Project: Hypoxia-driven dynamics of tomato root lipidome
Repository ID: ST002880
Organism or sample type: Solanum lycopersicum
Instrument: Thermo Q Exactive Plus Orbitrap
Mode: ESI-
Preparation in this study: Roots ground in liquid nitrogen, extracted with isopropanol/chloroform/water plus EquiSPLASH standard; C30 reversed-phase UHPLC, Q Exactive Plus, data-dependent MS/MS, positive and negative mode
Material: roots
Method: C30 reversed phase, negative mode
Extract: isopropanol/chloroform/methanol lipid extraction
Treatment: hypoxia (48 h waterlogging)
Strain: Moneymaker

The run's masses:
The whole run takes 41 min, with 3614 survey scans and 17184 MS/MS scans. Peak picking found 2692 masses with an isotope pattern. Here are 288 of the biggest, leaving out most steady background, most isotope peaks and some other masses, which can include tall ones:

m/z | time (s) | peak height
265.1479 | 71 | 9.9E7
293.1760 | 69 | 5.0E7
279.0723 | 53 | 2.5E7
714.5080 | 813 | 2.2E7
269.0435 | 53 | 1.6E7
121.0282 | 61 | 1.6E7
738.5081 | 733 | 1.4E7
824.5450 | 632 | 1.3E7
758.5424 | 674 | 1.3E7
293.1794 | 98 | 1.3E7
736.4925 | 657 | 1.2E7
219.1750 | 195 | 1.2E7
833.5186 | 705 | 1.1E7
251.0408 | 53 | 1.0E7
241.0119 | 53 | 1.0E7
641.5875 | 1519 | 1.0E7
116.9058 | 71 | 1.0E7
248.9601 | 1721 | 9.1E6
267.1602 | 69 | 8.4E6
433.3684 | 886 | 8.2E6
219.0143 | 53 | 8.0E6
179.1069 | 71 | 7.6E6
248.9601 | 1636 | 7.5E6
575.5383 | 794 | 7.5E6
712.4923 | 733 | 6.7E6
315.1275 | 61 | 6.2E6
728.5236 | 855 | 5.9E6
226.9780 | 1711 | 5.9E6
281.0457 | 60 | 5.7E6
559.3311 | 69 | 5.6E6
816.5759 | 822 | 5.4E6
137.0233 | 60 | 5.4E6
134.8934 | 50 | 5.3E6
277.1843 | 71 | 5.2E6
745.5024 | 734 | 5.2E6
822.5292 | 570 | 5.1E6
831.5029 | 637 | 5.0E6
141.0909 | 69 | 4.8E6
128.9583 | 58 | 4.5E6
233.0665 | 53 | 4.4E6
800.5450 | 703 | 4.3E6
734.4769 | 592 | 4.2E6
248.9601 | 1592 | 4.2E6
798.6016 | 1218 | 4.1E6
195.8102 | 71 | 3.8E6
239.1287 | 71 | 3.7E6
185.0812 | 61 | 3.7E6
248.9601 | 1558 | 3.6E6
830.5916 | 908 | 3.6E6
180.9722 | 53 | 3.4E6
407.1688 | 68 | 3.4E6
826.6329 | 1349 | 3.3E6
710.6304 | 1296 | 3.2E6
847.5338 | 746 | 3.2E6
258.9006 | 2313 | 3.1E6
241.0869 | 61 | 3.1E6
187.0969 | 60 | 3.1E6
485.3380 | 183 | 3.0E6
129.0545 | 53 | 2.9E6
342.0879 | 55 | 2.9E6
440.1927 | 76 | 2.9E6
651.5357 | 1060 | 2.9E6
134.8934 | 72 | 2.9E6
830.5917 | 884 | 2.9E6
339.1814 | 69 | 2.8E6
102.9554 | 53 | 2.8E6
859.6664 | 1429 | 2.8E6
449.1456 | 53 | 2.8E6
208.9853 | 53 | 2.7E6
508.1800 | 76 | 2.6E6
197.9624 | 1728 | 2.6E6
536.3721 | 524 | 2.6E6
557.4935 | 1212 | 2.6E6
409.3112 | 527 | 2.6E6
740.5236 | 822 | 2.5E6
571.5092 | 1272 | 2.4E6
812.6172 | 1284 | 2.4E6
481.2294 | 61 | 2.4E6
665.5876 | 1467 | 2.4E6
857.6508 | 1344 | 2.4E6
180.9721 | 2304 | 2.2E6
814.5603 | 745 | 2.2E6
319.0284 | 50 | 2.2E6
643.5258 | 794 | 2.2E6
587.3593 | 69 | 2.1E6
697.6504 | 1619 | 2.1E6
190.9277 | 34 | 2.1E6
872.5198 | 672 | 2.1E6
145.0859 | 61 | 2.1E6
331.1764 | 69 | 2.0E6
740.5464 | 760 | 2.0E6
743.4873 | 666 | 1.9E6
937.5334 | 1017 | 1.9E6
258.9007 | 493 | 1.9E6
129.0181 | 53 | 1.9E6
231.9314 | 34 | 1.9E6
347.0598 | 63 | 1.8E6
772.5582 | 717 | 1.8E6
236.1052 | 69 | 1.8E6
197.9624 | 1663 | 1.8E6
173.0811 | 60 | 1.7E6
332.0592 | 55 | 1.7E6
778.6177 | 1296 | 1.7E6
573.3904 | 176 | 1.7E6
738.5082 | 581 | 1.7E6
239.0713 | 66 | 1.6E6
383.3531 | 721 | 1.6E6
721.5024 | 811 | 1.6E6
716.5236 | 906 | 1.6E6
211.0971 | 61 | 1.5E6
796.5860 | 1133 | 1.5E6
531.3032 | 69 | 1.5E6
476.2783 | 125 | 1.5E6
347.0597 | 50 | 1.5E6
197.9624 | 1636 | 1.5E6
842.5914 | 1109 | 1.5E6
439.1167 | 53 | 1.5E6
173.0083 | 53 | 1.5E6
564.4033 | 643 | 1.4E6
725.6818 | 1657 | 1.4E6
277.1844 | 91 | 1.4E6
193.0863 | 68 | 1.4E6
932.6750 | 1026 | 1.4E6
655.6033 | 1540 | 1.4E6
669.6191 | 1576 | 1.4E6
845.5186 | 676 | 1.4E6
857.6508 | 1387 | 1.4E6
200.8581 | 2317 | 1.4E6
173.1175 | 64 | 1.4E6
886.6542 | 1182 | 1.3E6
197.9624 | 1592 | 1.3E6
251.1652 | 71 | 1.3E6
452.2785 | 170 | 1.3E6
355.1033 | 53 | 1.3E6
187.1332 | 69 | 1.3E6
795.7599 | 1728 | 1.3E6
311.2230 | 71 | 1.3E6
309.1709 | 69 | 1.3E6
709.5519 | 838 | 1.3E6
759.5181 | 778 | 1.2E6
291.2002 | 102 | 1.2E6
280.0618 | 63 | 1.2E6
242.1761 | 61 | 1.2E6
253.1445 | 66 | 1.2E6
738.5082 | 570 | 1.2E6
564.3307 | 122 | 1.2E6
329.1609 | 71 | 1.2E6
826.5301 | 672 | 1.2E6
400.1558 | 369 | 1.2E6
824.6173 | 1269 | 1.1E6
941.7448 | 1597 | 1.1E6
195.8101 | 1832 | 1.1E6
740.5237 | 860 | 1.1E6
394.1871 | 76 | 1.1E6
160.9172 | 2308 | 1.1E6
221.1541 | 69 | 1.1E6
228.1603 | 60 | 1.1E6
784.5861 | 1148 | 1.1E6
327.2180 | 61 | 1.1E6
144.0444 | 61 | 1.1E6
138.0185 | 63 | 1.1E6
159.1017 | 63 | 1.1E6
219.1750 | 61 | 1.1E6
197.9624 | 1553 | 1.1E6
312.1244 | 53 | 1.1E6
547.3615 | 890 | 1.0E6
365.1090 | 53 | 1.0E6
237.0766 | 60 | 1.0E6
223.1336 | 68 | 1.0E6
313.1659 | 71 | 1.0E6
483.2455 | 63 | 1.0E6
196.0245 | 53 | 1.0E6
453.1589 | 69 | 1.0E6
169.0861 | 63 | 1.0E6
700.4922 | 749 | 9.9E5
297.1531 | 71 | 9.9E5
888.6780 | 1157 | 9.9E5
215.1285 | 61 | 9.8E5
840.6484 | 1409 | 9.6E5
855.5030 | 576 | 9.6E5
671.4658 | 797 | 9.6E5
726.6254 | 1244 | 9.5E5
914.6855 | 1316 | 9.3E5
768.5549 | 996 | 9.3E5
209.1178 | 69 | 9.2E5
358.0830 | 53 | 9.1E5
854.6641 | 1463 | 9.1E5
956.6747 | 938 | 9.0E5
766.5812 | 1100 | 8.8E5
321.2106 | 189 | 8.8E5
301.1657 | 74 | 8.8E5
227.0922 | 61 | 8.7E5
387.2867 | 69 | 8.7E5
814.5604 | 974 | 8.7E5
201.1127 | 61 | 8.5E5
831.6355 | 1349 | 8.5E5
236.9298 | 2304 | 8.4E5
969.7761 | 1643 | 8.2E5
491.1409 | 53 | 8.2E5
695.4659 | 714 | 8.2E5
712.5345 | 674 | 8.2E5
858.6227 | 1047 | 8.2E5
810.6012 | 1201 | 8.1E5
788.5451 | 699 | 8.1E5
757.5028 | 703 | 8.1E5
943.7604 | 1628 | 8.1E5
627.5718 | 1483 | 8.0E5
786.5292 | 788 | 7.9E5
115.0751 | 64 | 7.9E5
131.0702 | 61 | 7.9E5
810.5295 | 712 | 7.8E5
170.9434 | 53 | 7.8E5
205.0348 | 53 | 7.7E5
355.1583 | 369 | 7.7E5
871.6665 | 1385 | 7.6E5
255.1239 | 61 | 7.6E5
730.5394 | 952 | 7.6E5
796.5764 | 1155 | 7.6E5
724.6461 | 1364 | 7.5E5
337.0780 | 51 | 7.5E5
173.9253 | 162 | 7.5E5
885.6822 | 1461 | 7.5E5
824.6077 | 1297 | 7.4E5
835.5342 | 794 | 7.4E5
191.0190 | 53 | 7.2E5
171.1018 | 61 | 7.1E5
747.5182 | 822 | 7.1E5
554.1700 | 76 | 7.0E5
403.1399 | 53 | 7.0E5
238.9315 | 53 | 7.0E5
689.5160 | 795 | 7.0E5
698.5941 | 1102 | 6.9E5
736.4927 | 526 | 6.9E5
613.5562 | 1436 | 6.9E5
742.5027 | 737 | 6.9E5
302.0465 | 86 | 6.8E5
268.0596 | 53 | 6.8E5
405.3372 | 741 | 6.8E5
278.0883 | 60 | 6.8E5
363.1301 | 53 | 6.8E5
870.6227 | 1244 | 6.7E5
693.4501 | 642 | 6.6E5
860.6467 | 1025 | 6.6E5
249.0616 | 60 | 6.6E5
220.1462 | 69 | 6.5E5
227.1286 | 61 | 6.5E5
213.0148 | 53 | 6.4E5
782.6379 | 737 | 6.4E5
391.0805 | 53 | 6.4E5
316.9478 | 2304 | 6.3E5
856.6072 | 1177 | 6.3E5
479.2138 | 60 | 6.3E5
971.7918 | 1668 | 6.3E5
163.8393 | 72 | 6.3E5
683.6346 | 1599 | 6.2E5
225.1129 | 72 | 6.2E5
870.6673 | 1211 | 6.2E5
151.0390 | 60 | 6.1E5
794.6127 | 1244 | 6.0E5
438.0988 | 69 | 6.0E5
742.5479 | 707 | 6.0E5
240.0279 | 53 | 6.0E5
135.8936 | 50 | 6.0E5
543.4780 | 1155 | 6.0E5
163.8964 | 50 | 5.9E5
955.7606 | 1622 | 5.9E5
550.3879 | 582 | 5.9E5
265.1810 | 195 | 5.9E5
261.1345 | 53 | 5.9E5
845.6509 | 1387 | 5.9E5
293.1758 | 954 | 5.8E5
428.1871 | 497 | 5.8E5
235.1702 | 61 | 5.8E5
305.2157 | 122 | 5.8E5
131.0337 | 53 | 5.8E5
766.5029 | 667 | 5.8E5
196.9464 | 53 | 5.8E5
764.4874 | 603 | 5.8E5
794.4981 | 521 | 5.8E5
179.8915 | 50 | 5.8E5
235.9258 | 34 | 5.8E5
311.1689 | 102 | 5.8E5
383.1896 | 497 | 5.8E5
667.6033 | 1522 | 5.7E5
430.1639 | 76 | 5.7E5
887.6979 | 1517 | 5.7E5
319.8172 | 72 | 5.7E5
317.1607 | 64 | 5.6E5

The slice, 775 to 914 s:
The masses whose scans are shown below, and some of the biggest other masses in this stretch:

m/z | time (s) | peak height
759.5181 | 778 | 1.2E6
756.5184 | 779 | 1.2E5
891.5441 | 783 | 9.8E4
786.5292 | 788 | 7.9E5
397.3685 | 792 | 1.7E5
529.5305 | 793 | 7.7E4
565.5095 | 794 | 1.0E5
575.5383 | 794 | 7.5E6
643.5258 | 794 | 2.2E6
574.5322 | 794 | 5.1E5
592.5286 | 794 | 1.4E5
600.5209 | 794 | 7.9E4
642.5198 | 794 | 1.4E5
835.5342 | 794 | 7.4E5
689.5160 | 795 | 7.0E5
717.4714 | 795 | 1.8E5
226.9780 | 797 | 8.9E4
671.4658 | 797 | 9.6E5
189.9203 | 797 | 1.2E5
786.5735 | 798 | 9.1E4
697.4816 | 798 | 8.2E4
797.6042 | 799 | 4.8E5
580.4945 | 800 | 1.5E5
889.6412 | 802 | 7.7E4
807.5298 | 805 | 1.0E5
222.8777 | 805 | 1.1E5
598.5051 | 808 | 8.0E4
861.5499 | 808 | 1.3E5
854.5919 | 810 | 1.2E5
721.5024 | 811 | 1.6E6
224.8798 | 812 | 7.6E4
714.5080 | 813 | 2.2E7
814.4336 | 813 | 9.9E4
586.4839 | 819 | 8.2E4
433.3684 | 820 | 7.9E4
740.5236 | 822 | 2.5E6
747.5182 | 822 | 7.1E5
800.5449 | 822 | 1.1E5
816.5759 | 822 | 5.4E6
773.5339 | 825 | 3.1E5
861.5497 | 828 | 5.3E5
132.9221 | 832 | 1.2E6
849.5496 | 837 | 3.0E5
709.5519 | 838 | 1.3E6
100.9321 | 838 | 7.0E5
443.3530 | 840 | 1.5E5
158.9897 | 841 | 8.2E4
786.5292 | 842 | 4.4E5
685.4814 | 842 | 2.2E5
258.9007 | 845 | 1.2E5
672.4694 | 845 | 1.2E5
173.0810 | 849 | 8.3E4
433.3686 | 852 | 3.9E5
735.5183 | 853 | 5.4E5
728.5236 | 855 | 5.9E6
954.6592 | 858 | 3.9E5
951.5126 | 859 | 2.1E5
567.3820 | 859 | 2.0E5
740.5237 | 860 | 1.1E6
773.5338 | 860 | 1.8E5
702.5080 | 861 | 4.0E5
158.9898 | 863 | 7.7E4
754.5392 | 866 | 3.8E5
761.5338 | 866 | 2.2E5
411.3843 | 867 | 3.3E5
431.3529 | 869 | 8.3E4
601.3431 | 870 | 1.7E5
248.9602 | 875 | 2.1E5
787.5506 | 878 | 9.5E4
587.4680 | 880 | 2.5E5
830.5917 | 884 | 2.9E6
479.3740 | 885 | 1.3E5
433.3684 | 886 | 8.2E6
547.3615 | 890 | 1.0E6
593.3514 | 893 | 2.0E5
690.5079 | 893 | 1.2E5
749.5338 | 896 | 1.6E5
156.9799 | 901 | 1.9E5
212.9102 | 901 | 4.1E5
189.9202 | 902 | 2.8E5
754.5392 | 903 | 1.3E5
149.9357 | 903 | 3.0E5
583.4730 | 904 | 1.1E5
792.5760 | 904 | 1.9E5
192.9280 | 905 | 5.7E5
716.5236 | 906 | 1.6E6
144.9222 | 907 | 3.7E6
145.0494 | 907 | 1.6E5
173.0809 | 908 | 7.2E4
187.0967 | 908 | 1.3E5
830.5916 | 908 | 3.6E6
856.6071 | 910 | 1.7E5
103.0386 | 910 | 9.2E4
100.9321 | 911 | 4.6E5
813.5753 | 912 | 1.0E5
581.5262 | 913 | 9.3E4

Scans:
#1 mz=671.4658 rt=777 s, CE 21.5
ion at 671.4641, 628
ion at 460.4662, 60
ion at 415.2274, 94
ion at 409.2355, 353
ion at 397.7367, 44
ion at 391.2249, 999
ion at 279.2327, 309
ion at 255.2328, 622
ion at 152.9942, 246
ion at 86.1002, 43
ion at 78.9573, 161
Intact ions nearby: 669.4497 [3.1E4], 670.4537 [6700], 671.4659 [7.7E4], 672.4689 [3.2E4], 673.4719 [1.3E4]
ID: The ion is C37H68O8P-. Class: Glycerophospholipids.
Annotated peaks:
671.4641 C37H68O8P- precursor
409.2355 C19H38O7P-
391.2249 C19H36O6P-
279.2327 C18H31O2-
255.2328 C16H31O2-

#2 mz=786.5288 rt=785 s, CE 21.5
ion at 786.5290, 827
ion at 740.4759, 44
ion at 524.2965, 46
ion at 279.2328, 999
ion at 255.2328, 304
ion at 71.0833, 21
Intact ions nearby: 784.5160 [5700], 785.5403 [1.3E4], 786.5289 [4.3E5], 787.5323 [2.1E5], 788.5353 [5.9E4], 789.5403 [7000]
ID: Ion C42H77NO10P-, likely [M-H]- of C42H78NO10P; structure open. Class: Glycerophospholipids.
Annotated peaks:
786.5290 C42H77NO10P- precursor
279.2328 C18H31O2-
255.2328 C16H31O2-
Structure candidates for C42H78NO10P [M-H]-, most likely first:
CCCCCC=CCC=CCCCCCCCC(=O)OC(COC(=O)CCCCCCCCCCCCCCC)COP(=O)(O)OCCNC(C)C(=O)O (7%)
CCCCCC=CCC=CCCCCCCCC(=O)OC(COC(=O)CCCCCCCCCCCCCCC)COP(=O)(O)OCCNC(=O)OCC (in silico) (4%)
something else (89%)

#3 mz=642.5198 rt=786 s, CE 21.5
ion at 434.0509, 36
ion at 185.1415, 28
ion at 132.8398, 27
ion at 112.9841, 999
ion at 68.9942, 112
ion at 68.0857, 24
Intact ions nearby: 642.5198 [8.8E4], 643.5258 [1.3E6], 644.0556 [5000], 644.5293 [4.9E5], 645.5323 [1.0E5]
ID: Likely inorganic or metal-containing ion. A better scan would help confirm this.

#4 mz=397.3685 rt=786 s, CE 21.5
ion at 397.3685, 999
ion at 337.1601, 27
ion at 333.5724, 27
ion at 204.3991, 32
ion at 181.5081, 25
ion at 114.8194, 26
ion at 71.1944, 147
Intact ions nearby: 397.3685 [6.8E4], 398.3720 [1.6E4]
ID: Best ion formula, uncertain: C25H49O3-. A better scan would help confirm this.

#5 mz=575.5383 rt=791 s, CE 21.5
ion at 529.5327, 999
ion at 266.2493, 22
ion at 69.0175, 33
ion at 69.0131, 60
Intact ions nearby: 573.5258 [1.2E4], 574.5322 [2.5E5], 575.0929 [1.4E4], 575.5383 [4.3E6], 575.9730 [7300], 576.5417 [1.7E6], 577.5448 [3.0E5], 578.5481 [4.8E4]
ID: Likely inorganic or metal-containing ion. A better scan would help confirm this.

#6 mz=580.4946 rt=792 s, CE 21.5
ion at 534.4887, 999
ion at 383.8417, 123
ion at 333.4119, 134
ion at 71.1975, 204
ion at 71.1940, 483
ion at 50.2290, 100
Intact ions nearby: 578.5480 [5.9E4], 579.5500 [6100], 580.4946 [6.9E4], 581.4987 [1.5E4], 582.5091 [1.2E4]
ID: The ion is C35H66NO5-.
Annotated peaks:
534.4887 C34H64NO3- (loss of CH2O2)

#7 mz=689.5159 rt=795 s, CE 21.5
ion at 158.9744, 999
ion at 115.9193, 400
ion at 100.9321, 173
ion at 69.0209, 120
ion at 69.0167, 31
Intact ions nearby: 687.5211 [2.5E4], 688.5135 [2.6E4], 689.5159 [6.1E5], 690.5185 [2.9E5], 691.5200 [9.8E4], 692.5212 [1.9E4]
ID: Likely inorganic or metal-containing ion.

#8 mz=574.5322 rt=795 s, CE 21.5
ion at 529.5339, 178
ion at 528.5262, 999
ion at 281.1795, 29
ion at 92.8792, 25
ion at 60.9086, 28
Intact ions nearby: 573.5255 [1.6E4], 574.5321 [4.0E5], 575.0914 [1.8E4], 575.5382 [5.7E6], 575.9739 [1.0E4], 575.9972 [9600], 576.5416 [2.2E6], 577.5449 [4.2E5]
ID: Likely inorganic or metal-containing ion.

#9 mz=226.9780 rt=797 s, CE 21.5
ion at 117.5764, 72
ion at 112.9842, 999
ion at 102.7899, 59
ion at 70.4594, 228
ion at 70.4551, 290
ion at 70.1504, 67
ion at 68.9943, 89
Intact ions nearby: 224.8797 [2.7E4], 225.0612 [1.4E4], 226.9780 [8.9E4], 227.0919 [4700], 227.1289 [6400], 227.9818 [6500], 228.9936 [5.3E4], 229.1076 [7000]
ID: Likely inorganic or metal-containing ion. A better scan would help confirm this.

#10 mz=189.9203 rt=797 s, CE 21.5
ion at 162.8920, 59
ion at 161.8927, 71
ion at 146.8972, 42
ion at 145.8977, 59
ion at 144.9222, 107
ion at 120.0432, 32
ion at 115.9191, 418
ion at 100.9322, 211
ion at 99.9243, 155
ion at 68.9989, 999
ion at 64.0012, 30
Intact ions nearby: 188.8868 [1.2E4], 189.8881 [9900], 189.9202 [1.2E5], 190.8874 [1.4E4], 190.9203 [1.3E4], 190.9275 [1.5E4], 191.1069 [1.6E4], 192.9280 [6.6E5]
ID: Likely inorganic or metal-containing ion.

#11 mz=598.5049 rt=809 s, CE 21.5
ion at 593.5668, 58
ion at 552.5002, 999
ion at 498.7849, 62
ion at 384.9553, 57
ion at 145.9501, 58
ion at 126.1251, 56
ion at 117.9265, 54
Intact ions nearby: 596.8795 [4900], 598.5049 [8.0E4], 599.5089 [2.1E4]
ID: Best ion formula, uncertain: C35H68NO6-.
Annotated peaks:
552.5002 C34H66NO4- (loss of CH2O2)

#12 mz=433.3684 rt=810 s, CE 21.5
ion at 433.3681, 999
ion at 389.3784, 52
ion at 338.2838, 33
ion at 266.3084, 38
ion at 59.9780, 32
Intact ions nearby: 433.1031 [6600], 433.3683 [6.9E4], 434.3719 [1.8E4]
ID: Best ion formula, uncertain: C28H49O3-.

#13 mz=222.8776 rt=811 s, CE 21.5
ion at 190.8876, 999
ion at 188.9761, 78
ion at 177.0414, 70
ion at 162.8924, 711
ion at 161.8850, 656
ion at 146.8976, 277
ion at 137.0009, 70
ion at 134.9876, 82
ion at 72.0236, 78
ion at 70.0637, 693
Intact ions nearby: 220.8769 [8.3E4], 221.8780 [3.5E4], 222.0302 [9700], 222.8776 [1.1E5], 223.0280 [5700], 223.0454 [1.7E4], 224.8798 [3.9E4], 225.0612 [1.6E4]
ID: Likely inorganic or metal-containing ion.

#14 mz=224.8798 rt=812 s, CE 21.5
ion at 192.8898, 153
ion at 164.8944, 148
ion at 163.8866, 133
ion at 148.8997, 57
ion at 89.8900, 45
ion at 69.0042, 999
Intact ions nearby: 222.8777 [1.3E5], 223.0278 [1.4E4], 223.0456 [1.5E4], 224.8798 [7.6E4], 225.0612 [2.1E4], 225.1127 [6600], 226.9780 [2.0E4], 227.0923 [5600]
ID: Likely inorganic or metal-containing ion. A better scan would help confirm this.

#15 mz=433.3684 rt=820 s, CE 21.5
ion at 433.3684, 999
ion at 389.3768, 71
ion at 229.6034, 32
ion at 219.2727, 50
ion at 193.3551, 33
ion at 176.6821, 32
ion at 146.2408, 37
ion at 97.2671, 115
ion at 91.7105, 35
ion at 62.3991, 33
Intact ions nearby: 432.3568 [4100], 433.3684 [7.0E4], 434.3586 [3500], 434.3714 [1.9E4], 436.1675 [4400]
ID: The ion is C28H49O3-. A better scan would help confirm this.

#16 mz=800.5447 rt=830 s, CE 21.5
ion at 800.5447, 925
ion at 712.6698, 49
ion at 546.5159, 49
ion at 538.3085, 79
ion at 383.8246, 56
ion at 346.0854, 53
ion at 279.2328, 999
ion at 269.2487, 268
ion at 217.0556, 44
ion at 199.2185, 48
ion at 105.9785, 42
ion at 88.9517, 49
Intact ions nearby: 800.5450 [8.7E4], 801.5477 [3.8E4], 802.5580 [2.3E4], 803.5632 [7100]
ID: Likely the lipid PS 37:2 (C43H80NO10P, [M-H]-).
Annotated peaks:
800.5447 C43H79NO10P- precursor
346.0854 C17H17NO5P-
279.2328 C18H31O2-
269.2487 C17H33O2-
105.9785 CNO5-

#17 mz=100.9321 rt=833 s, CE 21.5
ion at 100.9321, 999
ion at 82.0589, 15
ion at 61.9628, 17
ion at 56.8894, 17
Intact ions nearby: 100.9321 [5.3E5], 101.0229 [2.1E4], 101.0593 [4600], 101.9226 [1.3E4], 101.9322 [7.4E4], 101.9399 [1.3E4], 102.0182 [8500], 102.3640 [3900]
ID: Likely inorganic or metal-containing ion. A better scan would help confirm this.

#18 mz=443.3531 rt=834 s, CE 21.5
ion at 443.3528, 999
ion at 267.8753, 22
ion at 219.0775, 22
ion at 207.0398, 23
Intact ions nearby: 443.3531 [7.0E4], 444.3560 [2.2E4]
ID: Best ion formula, uncertain: C29H47O3-.

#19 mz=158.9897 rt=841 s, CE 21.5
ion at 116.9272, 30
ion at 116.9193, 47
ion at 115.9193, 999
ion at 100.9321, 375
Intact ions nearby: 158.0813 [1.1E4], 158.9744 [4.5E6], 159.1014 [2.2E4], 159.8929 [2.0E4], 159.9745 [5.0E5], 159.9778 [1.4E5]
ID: Likely inorganic or metal-containing ion. The spectrum may be mixed.

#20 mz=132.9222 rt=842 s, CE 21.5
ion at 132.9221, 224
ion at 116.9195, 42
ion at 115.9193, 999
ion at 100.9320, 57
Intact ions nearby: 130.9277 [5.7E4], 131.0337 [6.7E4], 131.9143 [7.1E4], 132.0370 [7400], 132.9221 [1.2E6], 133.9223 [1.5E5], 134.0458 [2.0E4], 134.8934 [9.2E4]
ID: Likely inorganic or metal-containing ion. A better scan would help confirm this.

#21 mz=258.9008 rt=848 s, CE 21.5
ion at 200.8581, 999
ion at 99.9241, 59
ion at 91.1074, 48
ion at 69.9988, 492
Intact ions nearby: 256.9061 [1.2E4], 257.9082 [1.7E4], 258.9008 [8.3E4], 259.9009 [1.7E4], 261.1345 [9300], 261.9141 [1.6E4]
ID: Likely inorganic or metal-containing ion.

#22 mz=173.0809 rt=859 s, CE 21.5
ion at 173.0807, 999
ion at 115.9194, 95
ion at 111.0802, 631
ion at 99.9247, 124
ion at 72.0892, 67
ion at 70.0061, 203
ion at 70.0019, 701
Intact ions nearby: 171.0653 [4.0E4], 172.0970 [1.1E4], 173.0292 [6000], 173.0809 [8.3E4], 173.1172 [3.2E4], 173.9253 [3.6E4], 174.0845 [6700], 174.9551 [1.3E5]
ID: Likely inorganic or metal-containing ion. A better scan would help confirm this.

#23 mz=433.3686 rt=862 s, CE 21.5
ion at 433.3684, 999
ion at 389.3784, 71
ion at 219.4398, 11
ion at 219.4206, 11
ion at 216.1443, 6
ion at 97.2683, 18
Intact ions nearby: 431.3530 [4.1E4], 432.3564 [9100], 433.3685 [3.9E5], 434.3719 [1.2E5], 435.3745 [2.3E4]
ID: The ion is C28H49O3-. A better scan would help confirm this.
Annotated peaks:
433.3684 C28H49O3- precursor
389.3784 C27H49O- (loss of CO2)

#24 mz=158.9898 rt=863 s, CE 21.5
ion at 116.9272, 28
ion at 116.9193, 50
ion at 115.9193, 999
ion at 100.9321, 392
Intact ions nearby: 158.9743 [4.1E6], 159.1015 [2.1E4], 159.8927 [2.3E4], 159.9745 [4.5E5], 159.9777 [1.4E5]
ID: Likely inorganic or metal-containing ion. The spectrum may be mixed.

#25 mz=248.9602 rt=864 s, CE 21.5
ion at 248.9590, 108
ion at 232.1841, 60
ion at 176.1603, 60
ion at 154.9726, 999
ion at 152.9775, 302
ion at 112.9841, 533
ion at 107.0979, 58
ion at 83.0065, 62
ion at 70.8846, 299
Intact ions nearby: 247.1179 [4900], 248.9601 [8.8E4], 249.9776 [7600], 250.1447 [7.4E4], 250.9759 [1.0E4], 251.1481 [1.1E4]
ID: Likely inorganic or metal-containing ion.

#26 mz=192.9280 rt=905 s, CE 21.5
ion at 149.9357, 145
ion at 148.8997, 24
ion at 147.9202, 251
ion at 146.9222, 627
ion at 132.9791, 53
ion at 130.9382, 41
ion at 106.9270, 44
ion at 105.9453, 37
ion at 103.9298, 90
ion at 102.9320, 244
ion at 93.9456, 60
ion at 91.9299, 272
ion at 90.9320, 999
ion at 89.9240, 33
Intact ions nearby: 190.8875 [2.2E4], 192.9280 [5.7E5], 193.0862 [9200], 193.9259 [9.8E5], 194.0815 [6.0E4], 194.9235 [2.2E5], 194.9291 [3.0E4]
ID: Likely inorganic or metal-containing ion.

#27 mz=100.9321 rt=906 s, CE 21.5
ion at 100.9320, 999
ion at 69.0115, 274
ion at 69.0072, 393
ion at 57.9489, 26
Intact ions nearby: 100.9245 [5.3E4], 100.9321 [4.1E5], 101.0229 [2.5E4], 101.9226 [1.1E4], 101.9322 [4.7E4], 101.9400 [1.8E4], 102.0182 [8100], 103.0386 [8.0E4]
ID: Likely inorganic or metal-containing ion. A better scan would help confirm this.

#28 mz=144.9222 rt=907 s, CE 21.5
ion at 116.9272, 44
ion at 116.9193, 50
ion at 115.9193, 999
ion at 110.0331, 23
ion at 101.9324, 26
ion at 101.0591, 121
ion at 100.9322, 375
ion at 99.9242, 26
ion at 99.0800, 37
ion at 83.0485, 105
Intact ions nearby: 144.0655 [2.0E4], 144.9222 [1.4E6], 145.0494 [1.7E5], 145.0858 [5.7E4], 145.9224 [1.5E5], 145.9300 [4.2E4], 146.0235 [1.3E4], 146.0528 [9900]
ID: Likely inorganic or metal-containing ion.

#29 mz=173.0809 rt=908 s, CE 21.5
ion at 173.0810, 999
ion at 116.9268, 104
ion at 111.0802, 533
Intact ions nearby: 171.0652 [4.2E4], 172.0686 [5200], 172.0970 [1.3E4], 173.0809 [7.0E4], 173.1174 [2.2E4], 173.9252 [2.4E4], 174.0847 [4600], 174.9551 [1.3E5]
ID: Likely inorganic or metal-containing ion. A better scan would help confirm this.

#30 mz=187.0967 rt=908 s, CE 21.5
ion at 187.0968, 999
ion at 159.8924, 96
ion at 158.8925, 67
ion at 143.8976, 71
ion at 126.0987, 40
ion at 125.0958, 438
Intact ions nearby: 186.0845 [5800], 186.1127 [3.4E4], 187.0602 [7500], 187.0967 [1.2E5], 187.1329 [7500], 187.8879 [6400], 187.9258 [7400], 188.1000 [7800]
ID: Likely inorganic or metal-containing ion. A better scan would help confirm this.

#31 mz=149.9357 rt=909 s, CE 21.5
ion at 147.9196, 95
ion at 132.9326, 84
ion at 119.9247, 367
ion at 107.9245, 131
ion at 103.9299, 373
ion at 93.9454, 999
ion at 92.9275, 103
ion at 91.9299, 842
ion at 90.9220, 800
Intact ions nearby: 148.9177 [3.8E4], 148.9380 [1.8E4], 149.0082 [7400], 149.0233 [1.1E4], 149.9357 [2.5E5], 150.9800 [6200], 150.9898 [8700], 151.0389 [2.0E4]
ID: Likely inorganic or metal-containing ion.

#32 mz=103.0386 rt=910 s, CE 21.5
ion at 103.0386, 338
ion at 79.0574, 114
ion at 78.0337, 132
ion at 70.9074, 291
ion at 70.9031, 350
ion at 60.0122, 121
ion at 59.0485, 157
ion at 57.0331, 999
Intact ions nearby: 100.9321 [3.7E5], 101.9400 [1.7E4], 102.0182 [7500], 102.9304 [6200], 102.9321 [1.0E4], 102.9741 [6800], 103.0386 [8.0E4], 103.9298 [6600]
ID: Losses from the precursor: CO2 to 59.0485, CH2O2 to 57.0331.

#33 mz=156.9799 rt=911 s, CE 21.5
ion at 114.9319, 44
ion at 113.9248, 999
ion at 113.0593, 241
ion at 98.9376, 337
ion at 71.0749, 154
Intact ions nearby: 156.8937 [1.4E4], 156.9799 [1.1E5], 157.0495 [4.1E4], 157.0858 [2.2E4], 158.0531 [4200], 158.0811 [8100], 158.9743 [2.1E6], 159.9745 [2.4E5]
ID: Likely inorganic or metal-containing ion.

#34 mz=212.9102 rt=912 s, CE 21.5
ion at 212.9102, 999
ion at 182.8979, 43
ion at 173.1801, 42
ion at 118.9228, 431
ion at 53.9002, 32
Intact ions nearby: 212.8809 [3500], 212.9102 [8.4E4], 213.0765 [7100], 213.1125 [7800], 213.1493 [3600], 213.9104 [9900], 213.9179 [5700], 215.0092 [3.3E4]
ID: Likely inorganic or metal-containing ion.

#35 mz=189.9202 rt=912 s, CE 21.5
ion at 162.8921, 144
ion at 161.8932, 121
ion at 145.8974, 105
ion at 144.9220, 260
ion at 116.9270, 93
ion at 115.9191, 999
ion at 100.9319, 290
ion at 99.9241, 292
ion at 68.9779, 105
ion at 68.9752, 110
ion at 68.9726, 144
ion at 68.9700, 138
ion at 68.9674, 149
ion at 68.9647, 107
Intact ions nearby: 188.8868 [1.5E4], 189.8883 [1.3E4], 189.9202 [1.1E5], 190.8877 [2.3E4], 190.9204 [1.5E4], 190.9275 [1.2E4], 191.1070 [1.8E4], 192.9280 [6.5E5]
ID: Likely inorganic or metal-containing ion.

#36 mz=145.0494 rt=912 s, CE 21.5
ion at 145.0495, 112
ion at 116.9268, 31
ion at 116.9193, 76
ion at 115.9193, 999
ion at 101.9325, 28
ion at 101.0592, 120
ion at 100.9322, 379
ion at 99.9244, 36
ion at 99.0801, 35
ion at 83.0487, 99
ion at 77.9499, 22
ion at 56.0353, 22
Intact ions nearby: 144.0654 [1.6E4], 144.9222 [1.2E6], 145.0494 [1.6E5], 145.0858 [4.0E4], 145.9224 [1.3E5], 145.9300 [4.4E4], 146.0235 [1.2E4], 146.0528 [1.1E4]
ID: Likely inorganic or metal-containing ion. The spectrum may be mixed.

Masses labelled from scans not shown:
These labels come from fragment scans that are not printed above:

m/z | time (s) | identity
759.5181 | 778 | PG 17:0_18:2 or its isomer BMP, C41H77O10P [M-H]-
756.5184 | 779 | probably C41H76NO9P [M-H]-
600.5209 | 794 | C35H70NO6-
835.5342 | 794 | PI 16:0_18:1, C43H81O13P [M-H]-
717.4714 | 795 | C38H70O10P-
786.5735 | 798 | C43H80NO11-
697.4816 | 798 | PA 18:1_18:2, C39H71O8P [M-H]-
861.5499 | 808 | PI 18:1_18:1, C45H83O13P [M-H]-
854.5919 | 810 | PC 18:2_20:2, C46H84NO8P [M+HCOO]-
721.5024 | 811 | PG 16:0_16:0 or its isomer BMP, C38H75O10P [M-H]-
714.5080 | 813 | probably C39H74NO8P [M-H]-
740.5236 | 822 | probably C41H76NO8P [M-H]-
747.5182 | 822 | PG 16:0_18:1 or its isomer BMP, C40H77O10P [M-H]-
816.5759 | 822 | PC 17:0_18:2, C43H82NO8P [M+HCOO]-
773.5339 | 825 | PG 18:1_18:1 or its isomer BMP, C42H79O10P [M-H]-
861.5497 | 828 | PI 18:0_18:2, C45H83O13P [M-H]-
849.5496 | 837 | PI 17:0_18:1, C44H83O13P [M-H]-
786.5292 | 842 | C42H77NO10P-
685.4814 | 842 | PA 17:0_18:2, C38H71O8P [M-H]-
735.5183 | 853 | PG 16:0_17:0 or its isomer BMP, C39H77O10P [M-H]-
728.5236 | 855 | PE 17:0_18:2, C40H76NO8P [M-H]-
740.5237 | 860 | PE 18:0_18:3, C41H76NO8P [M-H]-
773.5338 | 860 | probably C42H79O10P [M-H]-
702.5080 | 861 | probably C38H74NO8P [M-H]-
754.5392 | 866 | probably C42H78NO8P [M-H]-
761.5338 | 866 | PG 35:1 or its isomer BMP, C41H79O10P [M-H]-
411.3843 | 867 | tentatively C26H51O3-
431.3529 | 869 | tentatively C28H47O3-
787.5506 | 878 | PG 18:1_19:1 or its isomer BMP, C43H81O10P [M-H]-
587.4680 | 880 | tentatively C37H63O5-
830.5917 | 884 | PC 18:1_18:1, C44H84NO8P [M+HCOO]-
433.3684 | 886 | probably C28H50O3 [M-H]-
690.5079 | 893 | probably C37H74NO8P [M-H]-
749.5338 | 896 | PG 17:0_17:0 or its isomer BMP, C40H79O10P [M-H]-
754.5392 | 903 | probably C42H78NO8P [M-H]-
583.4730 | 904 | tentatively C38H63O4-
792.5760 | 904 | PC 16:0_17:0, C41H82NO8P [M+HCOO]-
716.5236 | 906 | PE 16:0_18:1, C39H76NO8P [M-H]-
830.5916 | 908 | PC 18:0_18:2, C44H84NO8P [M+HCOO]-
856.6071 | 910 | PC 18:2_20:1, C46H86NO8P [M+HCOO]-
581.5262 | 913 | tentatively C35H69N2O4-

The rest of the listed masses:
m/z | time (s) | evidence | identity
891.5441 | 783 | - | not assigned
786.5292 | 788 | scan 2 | probably C42H78NO10P [M-H]-
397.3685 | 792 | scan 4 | tentatively C25H49O3-
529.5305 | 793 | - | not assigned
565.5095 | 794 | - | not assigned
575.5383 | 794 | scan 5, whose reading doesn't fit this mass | not assigned
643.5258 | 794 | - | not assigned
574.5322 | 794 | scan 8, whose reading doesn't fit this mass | not assigned
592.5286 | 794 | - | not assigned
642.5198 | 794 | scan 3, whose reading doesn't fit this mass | not assigned
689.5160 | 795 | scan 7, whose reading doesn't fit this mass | not assigned
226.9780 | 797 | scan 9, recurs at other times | probably an inorganic or metal-containing ion (perhaps background, or a peak's tail)
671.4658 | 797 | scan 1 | C37H68O8P-
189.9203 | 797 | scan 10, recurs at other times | probably an inorganic or metal-containing ion (perhaps background, or a peak's tail)
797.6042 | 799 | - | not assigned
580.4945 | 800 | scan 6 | C35H66NO5-
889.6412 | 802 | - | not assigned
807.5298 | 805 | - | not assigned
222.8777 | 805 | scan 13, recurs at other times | probably an inorganic or metal-containing ion (perhaps background, or a peak's tail)
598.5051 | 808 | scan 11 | tentatively C35H68NO6-
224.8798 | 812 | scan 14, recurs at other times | probably an inorganic or metal-containing ion (perhaps background, or a peak's tail)
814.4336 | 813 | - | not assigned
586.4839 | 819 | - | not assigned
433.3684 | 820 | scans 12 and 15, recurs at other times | tentatively C28H49O3- (perhaps background, or a peak's tail)
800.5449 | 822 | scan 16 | likely PS 37:2, C43H80NO10P [M-H]-
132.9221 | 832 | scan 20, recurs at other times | probably an inorganic or metal-containing ion (perhaps background, or a peak's tail)
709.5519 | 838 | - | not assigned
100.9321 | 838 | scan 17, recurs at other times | probably an inorganic or metal-containing ion (perhaps background, or a peak's tail)
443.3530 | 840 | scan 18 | tentatively C29H47O3-
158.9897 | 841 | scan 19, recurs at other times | probably an inorganic or metal-containing ion (perhaps background, or a peak's tail)
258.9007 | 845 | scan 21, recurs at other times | probably an inorganic or metal-containing ion (perhaps background, or a peak's tail)
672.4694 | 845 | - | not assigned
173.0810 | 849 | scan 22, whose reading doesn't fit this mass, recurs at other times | not assigned (perhaps background, or a peak's tail)
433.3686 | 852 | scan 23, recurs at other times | probably C28H49O3- (perhaps background, or a peak's tail)
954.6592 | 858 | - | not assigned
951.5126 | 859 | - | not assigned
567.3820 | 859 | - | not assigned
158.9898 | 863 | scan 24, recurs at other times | probably an inorganic or metal-containing ion (perhaps background, or a peak's tail)
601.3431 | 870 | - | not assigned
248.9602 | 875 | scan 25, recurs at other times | probably an inorganic or metal-containing ion (perhaps background, or a peak's tail)
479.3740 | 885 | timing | probably [M+HCOO]- of the molecule that gives 433.3684 (C28H50O3)
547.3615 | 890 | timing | probably [M+CF3COO]- of the molecule that gives 433.3684 (C28H50O3)
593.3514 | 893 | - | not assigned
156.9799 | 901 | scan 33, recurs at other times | probably an inorganic or metal-containing ion (perhaps background, or a peak's tail)
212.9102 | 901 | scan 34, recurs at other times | probably an inorganic or metal-containing ion (perhaps background, or a peak's tail)
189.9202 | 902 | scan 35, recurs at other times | probably an inorganic or metal-containing ion (perhaps background, or a peak's tail)
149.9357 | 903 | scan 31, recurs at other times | probably an inorganic or metal-containing ion (perhaps background, or a peak's tail)
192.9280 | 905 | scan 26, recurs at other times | probably an inorganic or metal-containing ion (perhaps background, or a peak's tail)
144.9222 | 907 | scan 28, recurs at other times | probably an inorganic or metal-containing ion (perhaps background, or a peak's tail)
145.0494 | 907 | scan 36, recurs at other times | probably an inorganic or metal-containing ion (perhaps background, or a peak's tail)
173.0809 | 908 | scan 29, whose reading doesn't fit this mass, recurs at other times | not assigned (perhaps background, or a peak's tail)
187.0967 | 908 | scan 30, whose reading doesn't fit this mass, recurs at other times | not assigned (perhaps background, or a peak's tail)
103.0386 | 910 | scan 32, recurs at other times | not assigned (perhaps background, or a peak's tail)
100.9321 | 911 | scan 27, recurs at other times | probably an inorganic or metal-containing ion (perhaps background, or a peak's tail)
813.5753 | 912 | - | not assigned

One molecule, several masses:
- At 886 s, 3 masses probably come from one molecule, C28H50O3: 433.3684 [M-H]-, 479.3740 [M+HCOO]- and 547.3615 [M+CF3COO]-.